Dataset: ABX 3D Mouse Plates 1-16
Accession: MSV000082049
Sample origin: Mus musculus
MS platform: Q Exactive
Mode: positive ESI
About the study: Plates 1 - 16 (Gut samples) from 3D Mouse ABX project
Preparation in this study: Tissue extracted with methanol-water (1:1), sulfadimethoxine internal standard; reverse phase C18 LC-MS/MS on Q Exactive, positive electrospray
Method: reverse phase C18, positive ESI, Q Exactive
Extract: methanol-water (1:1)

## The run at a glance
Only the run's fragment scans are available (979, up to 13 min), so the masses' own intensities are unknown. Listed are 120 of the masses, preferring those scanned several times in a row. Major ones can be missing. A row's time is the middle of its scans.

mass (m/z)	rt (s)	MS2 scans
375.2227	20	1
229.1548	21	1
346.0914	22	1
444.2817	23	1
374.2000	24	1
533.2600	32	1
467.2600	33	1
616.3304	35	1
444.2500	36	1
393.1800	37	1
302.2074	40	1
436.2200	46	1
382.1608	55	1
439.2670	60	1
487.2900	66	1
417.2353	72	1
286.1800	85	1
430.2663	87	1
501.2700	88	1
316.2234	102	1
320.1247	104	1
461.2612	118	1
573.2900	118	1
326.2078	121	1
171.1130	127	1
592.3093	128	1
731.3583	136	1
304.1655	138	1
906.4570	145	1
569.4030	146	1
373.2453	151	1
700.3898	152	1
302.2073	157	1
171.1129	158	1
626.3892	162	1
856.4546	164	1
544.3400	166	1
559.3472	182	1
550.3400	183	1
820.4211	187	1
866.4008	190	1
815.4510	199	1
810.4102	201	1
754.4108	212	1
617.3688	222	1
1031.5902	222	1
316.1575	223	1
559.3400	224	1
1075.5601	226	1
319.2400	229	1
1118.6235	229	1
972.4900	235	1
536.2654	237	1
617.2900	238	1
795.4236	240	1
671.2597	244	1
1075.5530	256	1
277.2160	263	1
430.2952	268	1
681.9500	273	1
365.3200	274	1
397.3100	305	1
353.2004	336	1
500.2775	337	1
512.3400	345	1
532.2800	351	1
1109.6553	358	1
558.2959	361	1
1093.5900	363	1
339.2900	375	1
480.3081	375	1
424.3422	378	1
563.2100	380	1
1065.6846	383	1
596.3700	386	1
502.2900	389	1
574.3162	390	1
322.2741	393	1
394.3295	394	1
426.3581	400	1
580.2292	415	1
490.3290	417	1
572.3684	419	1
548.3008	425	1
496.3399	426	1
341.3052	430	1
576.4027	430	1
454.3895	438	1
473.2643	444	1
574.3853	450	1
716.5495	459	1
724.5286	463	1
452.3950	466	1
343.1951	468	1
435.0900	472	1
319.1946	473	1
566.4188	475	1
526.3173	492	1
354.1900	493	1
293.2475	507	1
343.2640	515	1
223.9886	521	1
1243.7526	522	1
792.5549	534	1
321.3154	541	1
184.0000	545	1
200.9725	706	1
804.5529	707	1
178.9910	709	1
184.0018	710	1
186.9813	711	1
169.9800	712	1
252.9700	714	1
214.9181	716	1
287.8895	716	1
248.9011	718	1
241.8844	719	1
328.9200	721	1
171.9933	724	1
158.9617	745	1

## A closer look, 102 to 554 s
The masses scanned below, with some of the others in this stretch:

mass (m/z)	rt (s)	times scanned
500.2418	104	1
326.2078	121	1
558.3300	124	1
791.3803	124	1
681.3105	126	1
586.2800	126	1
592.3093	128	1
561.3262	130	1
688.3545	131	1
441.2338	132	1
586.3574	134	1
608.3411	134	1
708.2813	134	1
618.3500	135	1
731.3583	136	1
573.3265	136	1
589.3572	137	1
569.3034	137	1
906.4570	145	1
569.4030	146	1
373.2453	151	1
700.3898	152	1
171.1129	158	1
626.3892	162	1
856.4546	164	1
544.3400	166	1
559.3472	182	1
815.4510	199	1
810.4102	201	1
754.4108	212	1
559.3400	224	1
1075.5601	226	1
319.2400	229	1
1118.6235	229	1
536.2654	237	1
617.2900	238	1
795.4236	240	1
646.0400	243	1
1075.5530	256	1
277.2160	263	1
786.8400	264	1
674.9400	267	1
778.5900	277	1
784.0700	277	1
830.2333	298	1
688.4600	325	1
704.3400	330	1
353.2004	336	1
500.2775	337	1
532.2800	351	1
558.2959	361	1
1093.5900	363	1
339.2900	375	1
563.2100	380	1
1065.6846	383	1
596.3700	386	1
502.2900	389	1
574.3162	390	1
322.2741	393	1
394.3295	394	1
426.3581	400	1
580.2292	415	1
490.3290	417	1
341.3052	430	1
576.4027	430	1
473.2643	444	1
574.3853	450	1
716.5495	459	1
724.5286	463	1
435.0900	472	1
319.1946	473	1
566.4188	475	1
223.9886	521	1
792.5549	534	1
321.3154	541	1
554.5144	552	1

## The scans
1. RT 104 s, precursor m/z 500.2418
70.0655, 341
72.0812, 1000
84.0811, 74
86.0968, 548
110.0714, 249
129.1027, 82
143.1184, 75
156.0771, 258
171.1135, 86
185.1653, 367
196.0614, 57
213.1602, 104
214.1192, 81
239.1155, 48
Tentative formulas, best first: C23H38N3O7S+ 0.09. By mass alone: 171.1135 C8H15N2O2+, 156.0771 C6H10N3O2+, 143.1184 C7H15N2O+, 110.0714 C5H8N3+, 86.0968 C5H12N+, 84.0811 C5H10N+, 72.0812 C4H10N+, 70.0655 C4H8N+.

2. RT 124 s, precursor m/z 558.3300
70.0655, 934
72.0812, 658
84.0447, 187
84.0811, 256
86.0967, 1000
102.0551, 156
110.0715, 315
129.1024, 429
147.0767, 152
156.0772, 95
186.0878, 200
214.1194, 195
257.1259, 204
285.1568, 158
By mass alone: 156.0772 C6H10N3O2+, 147.0767 C5H11N2O3+, 110.0715 C5H8N3+, 102.0551 C4H8NO2+, 86.0967 C5H12N+, 84.0811 C5H10N+, 84.0447 C4H6NO+, 72.0812 C4H10N+, 70.0655 C4H8N+.

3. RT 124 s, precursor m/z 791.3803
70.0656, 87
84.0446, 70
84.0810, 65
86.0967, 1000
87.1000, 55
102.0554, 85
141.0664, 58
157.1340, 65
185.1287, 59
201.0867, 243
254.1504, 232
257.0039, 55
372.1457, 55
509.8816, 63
By mass alone: 157.1340 C8H17N2O+, 141.0664 C6H9N2O2+, 102.0554 C4H8NO2+, 86.0967 C5H12N+, 84.0810 C5H10N+, 84.0446 C4H6NO+, 70.0656 C4H8N+.

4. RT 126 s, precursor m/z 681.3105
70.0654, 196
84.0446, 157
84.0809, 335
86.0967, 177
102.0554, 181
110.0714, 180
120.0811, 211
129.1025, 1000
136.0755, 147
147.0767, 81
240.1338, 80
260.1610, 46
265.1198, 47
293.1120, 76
Ion formula probably C30H45N6O12+. A better scan would help confirm this. Confidence 0.68.
Peak assignments:
70.0654: C4H8N+
84.0446: C4H6NO+
84.0809: C5H10N+
86.0967: C5H12N+
102.0554: C4H8NO2+
110.0714: C5H8N3+
120.0811: C8H10N+
136.0755: C8H10NO+
147.0767: C5H11N2O3+
240.1338: C11H18N3O3+
260.1610: C11H22N3O4+

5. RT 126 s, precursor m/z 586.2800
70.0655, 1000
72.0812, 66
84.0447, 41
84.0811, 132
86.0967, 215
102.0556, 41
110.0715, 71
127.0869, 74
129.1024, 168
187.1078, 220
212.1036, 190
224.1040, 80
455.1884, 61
Tentative formulas, best first: C27H44N3O9S+ 0.22. By mass alone: 127.0869 C6H11N2O+, 110.0715 C5H8N3+, 86.0967 C5H12N+, 84.0811 C5H10N+, 72.0812 C4H10N+, 70.0655 C4H8N+.

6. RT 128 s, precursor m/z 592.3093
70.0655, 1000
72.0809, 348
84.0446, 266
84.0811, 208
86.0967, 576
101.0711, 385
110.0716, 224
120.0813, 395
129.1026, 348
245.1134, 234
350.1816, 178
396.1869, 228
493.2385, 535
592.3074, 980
Likely formula C25H43N7O8 ([M+Na]+, ion C25H43N7NaO8+). Confidence 0.84. Class: Polypeptides. Another ion of the same compound would help confirm this.
Peak assignments:
70.0655: C4H8N+
72.0809: C4H10N+
84.0446: C4H6NO+
84.0811: C5H10N+
86.0967: C5H12N+
101.0711: C4H9N2O+
110.0716: C5H8N3+
120.0813: C8H10N+
493.2385: C20H34N6NaO7+
592.3074: C25H43N7NaO8+ precursor

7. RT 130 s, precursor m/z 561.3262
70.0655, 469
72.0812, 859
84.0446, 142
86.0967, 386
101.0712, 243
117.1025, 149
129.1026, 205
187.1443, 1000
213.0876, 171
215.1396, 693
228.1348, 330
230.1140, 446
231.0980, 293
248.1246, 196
Likely formula C24H44N6O9 ([M+H]+, ion C24H45N6O9+). Confidence 0.72.
Peak assignments:
70.0655: C4H8N+
72.0812: C4H10N+
84.0446: C4H6NO+
86.0967: C5H12N+
101.0712: C4H9N2O+
117.1025: C5H13N2O+
187.1443: C9H19N2O2+
215.1396: C10H19N2O3+
228.1348: C10H18N3O3+
230.1140: C9H16N3O4+
231.0980: C9H15N2O5+
248.1246: C9H18N3O5+

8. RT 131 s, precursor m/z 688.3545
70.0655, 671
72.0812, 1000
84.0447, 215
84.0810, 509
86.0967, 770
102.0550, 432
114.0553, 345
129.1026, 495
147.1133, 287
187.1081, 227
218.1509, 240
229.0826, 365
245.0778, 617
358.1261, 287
Ion formula probably C29H50N7O12+. Confidence 0.62.
Peak assignments:
70.0655: C4H8N+
72.0812: C4H10N+
84.0447: C4H6NO+
84.0810: C5H10N+
86.0967: C5H12N+
102.0550: C4H8NO2+
114.0553: C5H8NO2+
147.1133: C6H15N2O2+
187.1081: C8H15N2O3+
218.1509: C9H20N3O3+

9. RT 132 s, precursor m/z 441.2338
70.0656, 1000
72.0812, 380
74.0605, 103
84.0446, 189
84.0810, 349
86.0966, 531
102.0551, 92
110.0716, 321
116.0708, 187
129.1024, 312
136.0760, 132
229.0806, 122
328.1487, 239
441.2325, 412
Ion formula probably C18H34N4NaO7+. Confidence 0.51.
Peak assignments:
70.0656: C4H8N+
72.0812: C4H10N+
74.0605: C3H8NO+
84.0446: C4H6NO+
84.0810: C5H10N+
86.0966: C5H12N+
102.0551: C4H8NO2+
110.0716: C5H8N3+
116.0708: C5H10NO2+
136.0760: C8H10NO+
229.0806: C7H14N2NaO5+
328.1487: C12H23N3NaO6+
441.2325: C18H34N4NaO7+ precursor

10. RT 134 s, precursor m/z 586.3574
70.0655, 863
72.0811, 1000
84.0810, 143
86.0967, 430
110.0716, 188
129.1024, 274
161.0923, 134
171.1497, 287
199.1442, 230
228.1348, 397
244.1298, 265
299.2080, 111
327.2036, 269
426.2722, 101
Ion formula probably C26H48N7O8+. Confidence 0.71.
Peak assignments:
70.0655: C4H8N+
72.0811: C4H10N+
84.0810: C5H10N+
86.0967: C5H12N+
110.0716: C5H8N3+
161.0923: C6H13N2O3+
171.1497: C9H19N2O+
199.1442: C10H19N2O2+
228.1348: C10H18N3O3+
299.2080: C14H27N4O3+
327.2036: C15H27N4O4+
426.2722: C20H36N5O5+

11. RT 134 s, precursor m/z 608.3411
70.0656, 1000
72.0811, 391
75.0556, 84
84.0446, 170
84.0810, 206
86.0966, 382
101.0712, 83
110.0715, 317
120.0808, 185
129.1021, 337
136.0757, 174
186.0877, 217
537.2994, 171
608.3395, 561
Ion formula probably C26H47N7NaO8+. A better scan would help confirm this. Confidence 0.62.
Peak assignments:
70.0656: C4H8N+
72.0811: C4H10N+
75.0556: C2H7N2O+
84.0446: C4H6NO+
84.0810: C5H10N+
86.0966: C5H12N+
101.0712: C4H9N2O+
110.0715: C5H8N3+
120.0808: C8H10N+
136.0757: C8H10NO+
186.0877: C7H12N3O3+
537.2994: C23H42N6NaO7+
608.3395: C26H47N7NaO8+ precursor

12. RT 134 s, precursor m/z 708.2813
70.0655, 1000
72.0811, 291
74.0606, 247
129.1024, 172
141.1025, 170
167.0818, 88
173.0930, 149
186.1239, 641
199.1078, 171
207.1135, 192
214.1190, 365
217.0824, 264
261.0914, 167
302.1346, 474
Tentative formulas, best first: C29H46N3O17+ 0.13. By mass alone: 167.0818 C8H11N2O2+, 141.1025 C7H13N2O+, 74.0606 C3H8NO+, 72.0811 C4H10N+, 70.0655 C4H8N+.

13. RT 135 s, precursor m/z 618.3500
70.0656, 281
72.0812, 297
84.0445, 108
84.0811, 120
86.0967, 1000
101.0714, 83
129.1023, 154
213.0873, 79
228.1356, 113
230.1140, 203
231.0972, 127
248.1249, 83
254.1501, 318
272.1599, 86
Tentative formulas, best first: C31H48N5O8+ 0.09. By mass alone: 101.0714 C4H9N2O+, 86.0967 C5H12N+, 84.0811 C5H10N+, 84.0445 C4H6NO+, 72.0812 C4H10N+, 70.0656 C4H8N+.

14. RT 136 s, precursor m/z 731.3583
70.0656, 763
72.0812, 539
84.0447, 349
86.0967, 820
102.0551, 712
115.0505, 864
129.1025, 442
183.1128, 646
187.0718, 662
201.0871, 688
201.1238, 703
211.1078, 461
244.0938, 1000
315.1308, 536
Likely formula C30H50N8O13 ([M+H]+, ion C30H51N8O13+). Confidence 0.84. Class: Polypeptides.
Peak assignments:
70.0656: C4H8N+
72.0812: C4H10N+
84.0447: C4H6NO+
86.0967: C5H12N+
102.0551: C4H8NO2+
115.0505: C4H7N2O2+
183.1128: C9H15N2O2+
187.0718: C7H11N2O4+
201.0871: C8H13N2O4+
201.1238: C9H17N2O3+
211.1078: C10H15N2O3+

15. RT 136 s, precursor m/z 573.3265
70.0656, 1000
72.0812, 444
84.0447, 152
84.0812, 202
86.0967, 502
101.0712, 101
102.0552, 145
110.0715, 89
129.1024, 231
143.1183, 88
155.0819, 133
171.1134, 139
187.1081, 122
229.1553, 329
Ion formula probably C25H45N6O9+. A better scan would help confirm this. Confidence 0.74.
Peak assignments:
70.0656: C4H8N+
72.0812: C4H10N+
84.0447: C4H6NO+
84.0812: C5H10N+
86.0967: C5H12N+
101.0712: C4H9N2O+
102.0552: C4H8NO2+
110.0715: C5H8N3+
143.1183: C7H15N2O+
155.0819: C7H11N2O2+
171.1134: C8H15N2O2+
187.1081: C8H15N2O3+
229.1553: C11H21N2O3+

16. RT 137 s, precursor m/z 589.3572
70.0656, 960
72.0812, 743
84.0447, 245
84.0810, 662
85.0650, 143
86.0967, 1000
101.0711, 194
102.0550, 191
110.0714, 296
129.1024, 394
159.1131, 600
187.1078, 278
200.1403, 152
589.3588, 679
By mass alone: 159.1131 C7H15N2O2+, 110.0714 C5H8N3+, 102.0550 C4H8NO2+, 101.0711 C4H9N2O+, 86.0967 C5H12N+, 85.0650 C5H9O+, 84.0810 C5H10N+, 84.0447 C4H6NO+, 72.0812 C4H10N+, 70.0656 C4H8N+.

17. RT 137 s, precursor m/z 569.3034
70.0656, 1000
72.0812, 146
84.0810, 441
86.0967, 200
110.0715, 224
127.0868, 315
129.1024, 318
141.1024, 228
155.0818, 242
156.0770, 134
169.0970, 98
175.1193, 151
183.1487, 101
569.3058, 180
Composition C24H41N8O8+; not identified further. Confidence 0.92. Class: Polypeptides. A better scan would help confirm this.
Peak assignments:
70.0656: C4H8N+
72.0812: C4H10N+
84.0810: C5H10N+
86.0967: C5H12N+
110.0715: C5H8N3+
127.0868: C6H11N2O+
141.1024: C7H13N2O+
155.0818: C7H11N2O2+
156.0770: C6H10N3O2+
169.0970: C8H13N2O2+
175.1193: C6H15N4O2+
183.1487: C10H19N2O+
569.3058: C24H41N8O8+ precursor

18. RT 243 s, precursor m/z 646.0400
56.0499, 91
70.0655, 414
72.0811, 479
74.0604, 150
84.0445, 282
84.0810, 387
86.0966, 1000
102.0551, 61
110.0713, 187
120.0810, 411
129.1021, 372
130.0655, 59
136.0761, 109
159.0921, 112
By mass alone: 159.0921 C10H11N2+, 136.0761 C8H10NO+, 130.0655 C9H8N+, 120.0810 C8H10N+, 110.0713 C5H8N3+, 102.0551 C4H8NO2+, 86.0966 C5H12N+, 84.0810 C5H10N+, 84.0445 C4H6NO+, 74.0604 C3H8NO+, 72.0811 C4H10N+, 70.0655 C4H8N+, 56.0499 C3H6N+.

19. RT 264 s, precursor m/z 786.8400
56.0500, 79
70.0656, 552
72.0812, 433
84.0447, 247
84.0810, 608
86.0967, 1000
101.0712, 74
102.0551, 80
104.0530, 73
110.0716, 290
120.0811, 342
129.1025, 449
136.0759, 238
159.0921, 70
By mass alone: 159.0921 C10H11N2+, 136.0759 C8H10NO+, 120.0811 C8H10N+, 110.0716 C5H8N3+, 102.0551 C4H8NO2+, 101.0712 C4H9N2O+, 86.0967 C5H12N+, 84.0810 C5H10N+, 84.0447 C4H6NO+, 72.0812 C4H10N+, 70.0656 C4H8N+, 56.0500 C3H6N+.

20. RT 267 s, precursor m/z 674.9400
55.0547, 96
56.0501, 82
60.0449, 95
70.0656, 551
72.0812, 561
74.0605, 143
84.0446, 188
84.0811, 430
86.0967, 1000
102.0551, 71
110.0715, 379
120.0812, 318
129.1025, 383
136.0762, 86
By mass alone: 136.0762 C8H10NO+, 120.0812 C8H10N+, 110.0715 C5H8N3+, 102.0551 C4H8NO2+, 86.0967 C5H12N+, 84.0811 C5H10N+, 84.0446 C4H6NO+, 74.0605 C3H8NO+, 72.0812 C4H10N+, 70.0656 C4H8N+, 60.0449 C2H6NO+, 56.0501 C3H6N+, 55.0547 C4H7+.

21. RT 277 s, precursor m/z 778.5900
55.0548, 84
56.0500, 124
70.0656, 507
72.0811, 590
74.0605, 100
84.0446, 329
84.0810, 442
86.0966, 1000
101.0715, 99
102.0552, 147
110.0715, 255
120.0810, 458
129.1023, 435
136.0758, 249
By mass alone: 136.0758 C8H10NO+, 120.0810 C8H10N+, 110.0715 C5H8N3+, 102.0552 C4H8NO2+, 101.0715 C4H9N2O+, 86.0966 C5H12N+, 84.0810 C5H10N+, 84.0446 C4H6NO+, 74.0605 C3H8NO+, 72.0811 C4H10N+, 70.0656 C4H8N+, 56.0500 C3H6N+, 55.0548 C4H7+.

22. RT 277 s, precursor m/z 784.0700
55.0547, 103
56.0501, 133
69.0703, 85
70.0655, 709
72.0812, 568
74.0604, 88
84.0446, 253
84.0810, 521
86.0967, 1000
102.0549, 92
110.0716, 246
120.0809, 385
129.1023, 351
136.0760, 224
By mass alone: 136.0760 C8H10NO+, 120.0809 C8H10N+, 110.0716 C5H8N3+, 102.0549 C4H8NO2+, 86.0967 C5H12N+, 84.0810 C5H10N+, 84.0446 C4H6NO+, 74.0604 C3H8NO+, 72.0812 C4H10N+, 70.0655 C4H8N+, 69.0703 C5H9+, 56.0501 C3H6N+, 55.0547 C4H7+.

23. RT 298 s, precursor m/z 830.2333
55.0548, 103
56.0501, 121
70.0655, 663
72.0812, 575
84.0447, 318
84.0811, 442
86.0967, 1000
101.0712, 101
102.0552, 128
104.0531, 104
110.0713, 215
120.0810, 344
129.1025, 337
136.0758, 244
By mass alone: 136.0758 C8H10NO+, 120.0810 C8H10N+, 110.0713 C5H8N3+, 102.0552 C4H8NO2+, 101.0712 C4H9N2O+, 86.0967 C5H12N+, 84.0811 C5H10N+, 84.0447 C4H6NO+, 72.0812 C4H10N+, 70.0655 C4H8N+, 56.0501 C3H6N+, 55.0548 C4H7+.

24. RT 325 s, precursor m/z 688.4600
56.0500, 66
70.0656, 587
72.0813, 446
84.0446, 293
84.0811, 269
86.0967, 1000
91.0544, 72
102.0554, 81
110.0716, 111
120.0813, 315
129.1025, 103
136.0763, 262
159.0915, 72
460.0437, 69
By mass alone: 159.0915 C10H11N2+, 136.0763 C8H10NO+, 120.0813 C8H10N+, 110.0716 C5H8N3+, 102.0554 C4H8NO2+, 91.0544 C7H7+, 86.0967 C5H12N+, 84.0811 C5H10N+, 84.0446 C4H6NO+, 72.0813 C4H10N+, 70.0656 C4H8N+, 56.0500 C3H6N+.

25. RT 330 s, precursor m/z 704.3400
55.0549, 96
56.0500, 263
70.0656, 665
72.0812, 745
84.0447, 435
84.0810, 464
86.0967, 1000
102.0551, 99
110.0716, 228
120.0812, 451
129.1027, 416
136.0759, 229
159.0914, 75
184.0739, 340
By mass alone: 159.0914 C10H11N2+, 136.0759 C8H10NO+, 120.0812 C8H10N+, 110.0716 C5H8N3+, 102.0551 C4H8NO2+, 86.0967 C5H12N+, 84.0810 C5H10N+, 84.0447 C4H6NO+, 72.0812 C4H10N+, 70.0656 C4H8N+, 56.0500 C3H6N+, 55.0549 C4H7+.

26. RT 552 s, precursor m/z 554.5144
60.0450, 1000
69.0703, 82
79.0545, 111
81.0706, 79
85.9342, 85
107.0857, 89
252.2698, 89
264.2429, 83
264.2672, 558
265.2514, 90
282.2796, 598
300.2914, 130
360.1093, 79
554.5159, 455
Likely formula C34H67NO4 ([M+H]+, ion C34H68NO4+). Confidence 0.90.
Peak assignments:
60.0450: C2H6NO+
69.0703: C5H9+
79.0545: C6H7+
81.0706: C6H9+
107.0857: C8H11+
252.2698: C17H34N+
282.2796: C18H36NO+
300.2914: C18H38NO2+
554.5159: C34H68NO4+ precursor

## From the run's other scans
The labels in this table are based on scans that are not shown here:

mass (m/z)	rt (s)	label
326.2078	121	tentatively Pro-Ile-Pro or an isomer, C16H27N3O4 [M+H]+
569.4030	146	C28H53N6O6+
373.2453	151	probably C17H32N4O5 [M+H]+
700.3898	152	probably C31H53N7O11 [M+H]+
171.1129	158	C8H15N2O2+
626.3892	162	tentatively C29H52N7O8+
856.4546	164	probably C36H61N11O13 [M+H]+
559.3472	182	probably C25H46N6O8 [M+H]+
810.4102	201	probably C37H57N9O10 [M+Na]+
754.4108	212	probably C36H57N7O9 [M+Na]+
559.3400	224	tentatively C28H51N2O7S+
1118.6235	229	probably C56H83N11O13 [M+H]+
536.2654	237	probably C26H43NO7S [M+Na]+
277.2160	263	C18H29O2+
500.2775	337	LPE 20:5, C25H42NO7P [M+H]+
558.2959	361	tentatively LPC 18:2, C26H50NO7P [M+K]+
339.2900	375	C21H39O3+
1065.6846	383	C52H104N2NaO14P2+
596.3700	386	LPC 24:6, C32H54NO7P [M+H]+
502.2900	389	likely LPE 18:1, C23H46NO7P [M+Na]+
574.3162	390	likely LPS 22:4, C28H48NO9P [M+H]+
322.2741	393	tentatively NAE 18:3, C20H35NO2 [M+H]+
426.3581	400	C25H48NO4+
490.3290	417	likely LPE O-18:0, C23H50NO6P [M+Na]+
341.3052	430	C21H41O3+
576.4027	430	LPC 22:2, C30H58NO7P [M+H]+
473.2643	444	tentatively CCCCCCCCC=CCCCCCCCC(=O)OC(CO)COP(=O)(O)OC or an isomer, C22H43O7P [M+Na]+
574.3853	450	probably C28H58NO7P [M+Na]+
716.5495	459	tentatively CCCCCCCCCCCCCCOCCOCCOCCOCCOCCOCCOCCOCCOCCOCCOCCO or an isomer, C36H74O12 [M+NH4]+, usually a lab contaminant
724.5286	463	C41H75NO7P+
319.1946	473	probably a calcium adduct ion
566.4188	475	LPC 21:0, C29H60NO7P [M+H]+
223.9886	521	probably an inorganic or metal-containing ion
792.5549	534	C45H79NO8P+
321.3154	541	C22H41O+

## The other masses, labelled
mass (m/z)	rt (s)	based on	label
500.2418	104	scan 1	unknown
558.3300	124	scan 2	unknown
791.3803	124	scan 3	unknown
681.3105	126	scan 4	tentatively C30H45N6O12+
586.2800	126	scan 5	unknown
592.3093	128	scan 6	probably C25H43N7O8 [M+Na]+
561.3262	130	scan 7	probably C24H44N6O9 [M+H]+
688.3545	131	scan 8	tentatively C29H50N7O12+
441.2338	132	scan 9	tentatively C18H34N4NaO7+
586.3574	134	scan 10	tentatively C26H48N7O8+
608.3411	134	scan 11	tentatively C26H47N7NaO8+
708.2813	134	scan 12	unknown
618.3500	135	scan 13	unknown
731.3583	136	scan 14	probably C30H50N8O13 [M+H]+
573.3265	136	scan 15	tentatively C25H45N6O9+
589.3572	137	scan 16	unknown
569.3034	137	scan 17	probably C24H41N8O8+
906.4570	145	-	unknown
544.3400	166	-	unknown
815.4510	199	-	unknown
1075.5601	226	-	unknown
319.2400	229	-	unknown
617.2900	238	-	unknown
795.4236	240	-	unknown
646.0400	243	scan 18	unknown
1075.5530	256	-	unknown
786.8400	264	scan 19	unknown
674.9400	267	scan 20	unknown
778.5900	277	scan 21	unknown
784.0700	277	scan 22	unknown
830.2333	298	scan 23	unknown
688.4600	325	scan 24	unknown
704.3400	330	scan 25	unknown
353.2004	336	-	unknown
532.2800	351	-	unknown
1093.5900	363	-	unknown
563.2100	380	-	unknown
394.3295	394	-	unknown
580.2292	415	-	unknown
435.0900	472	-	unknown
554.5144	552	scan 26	probably C34H67NO4 [M+H]+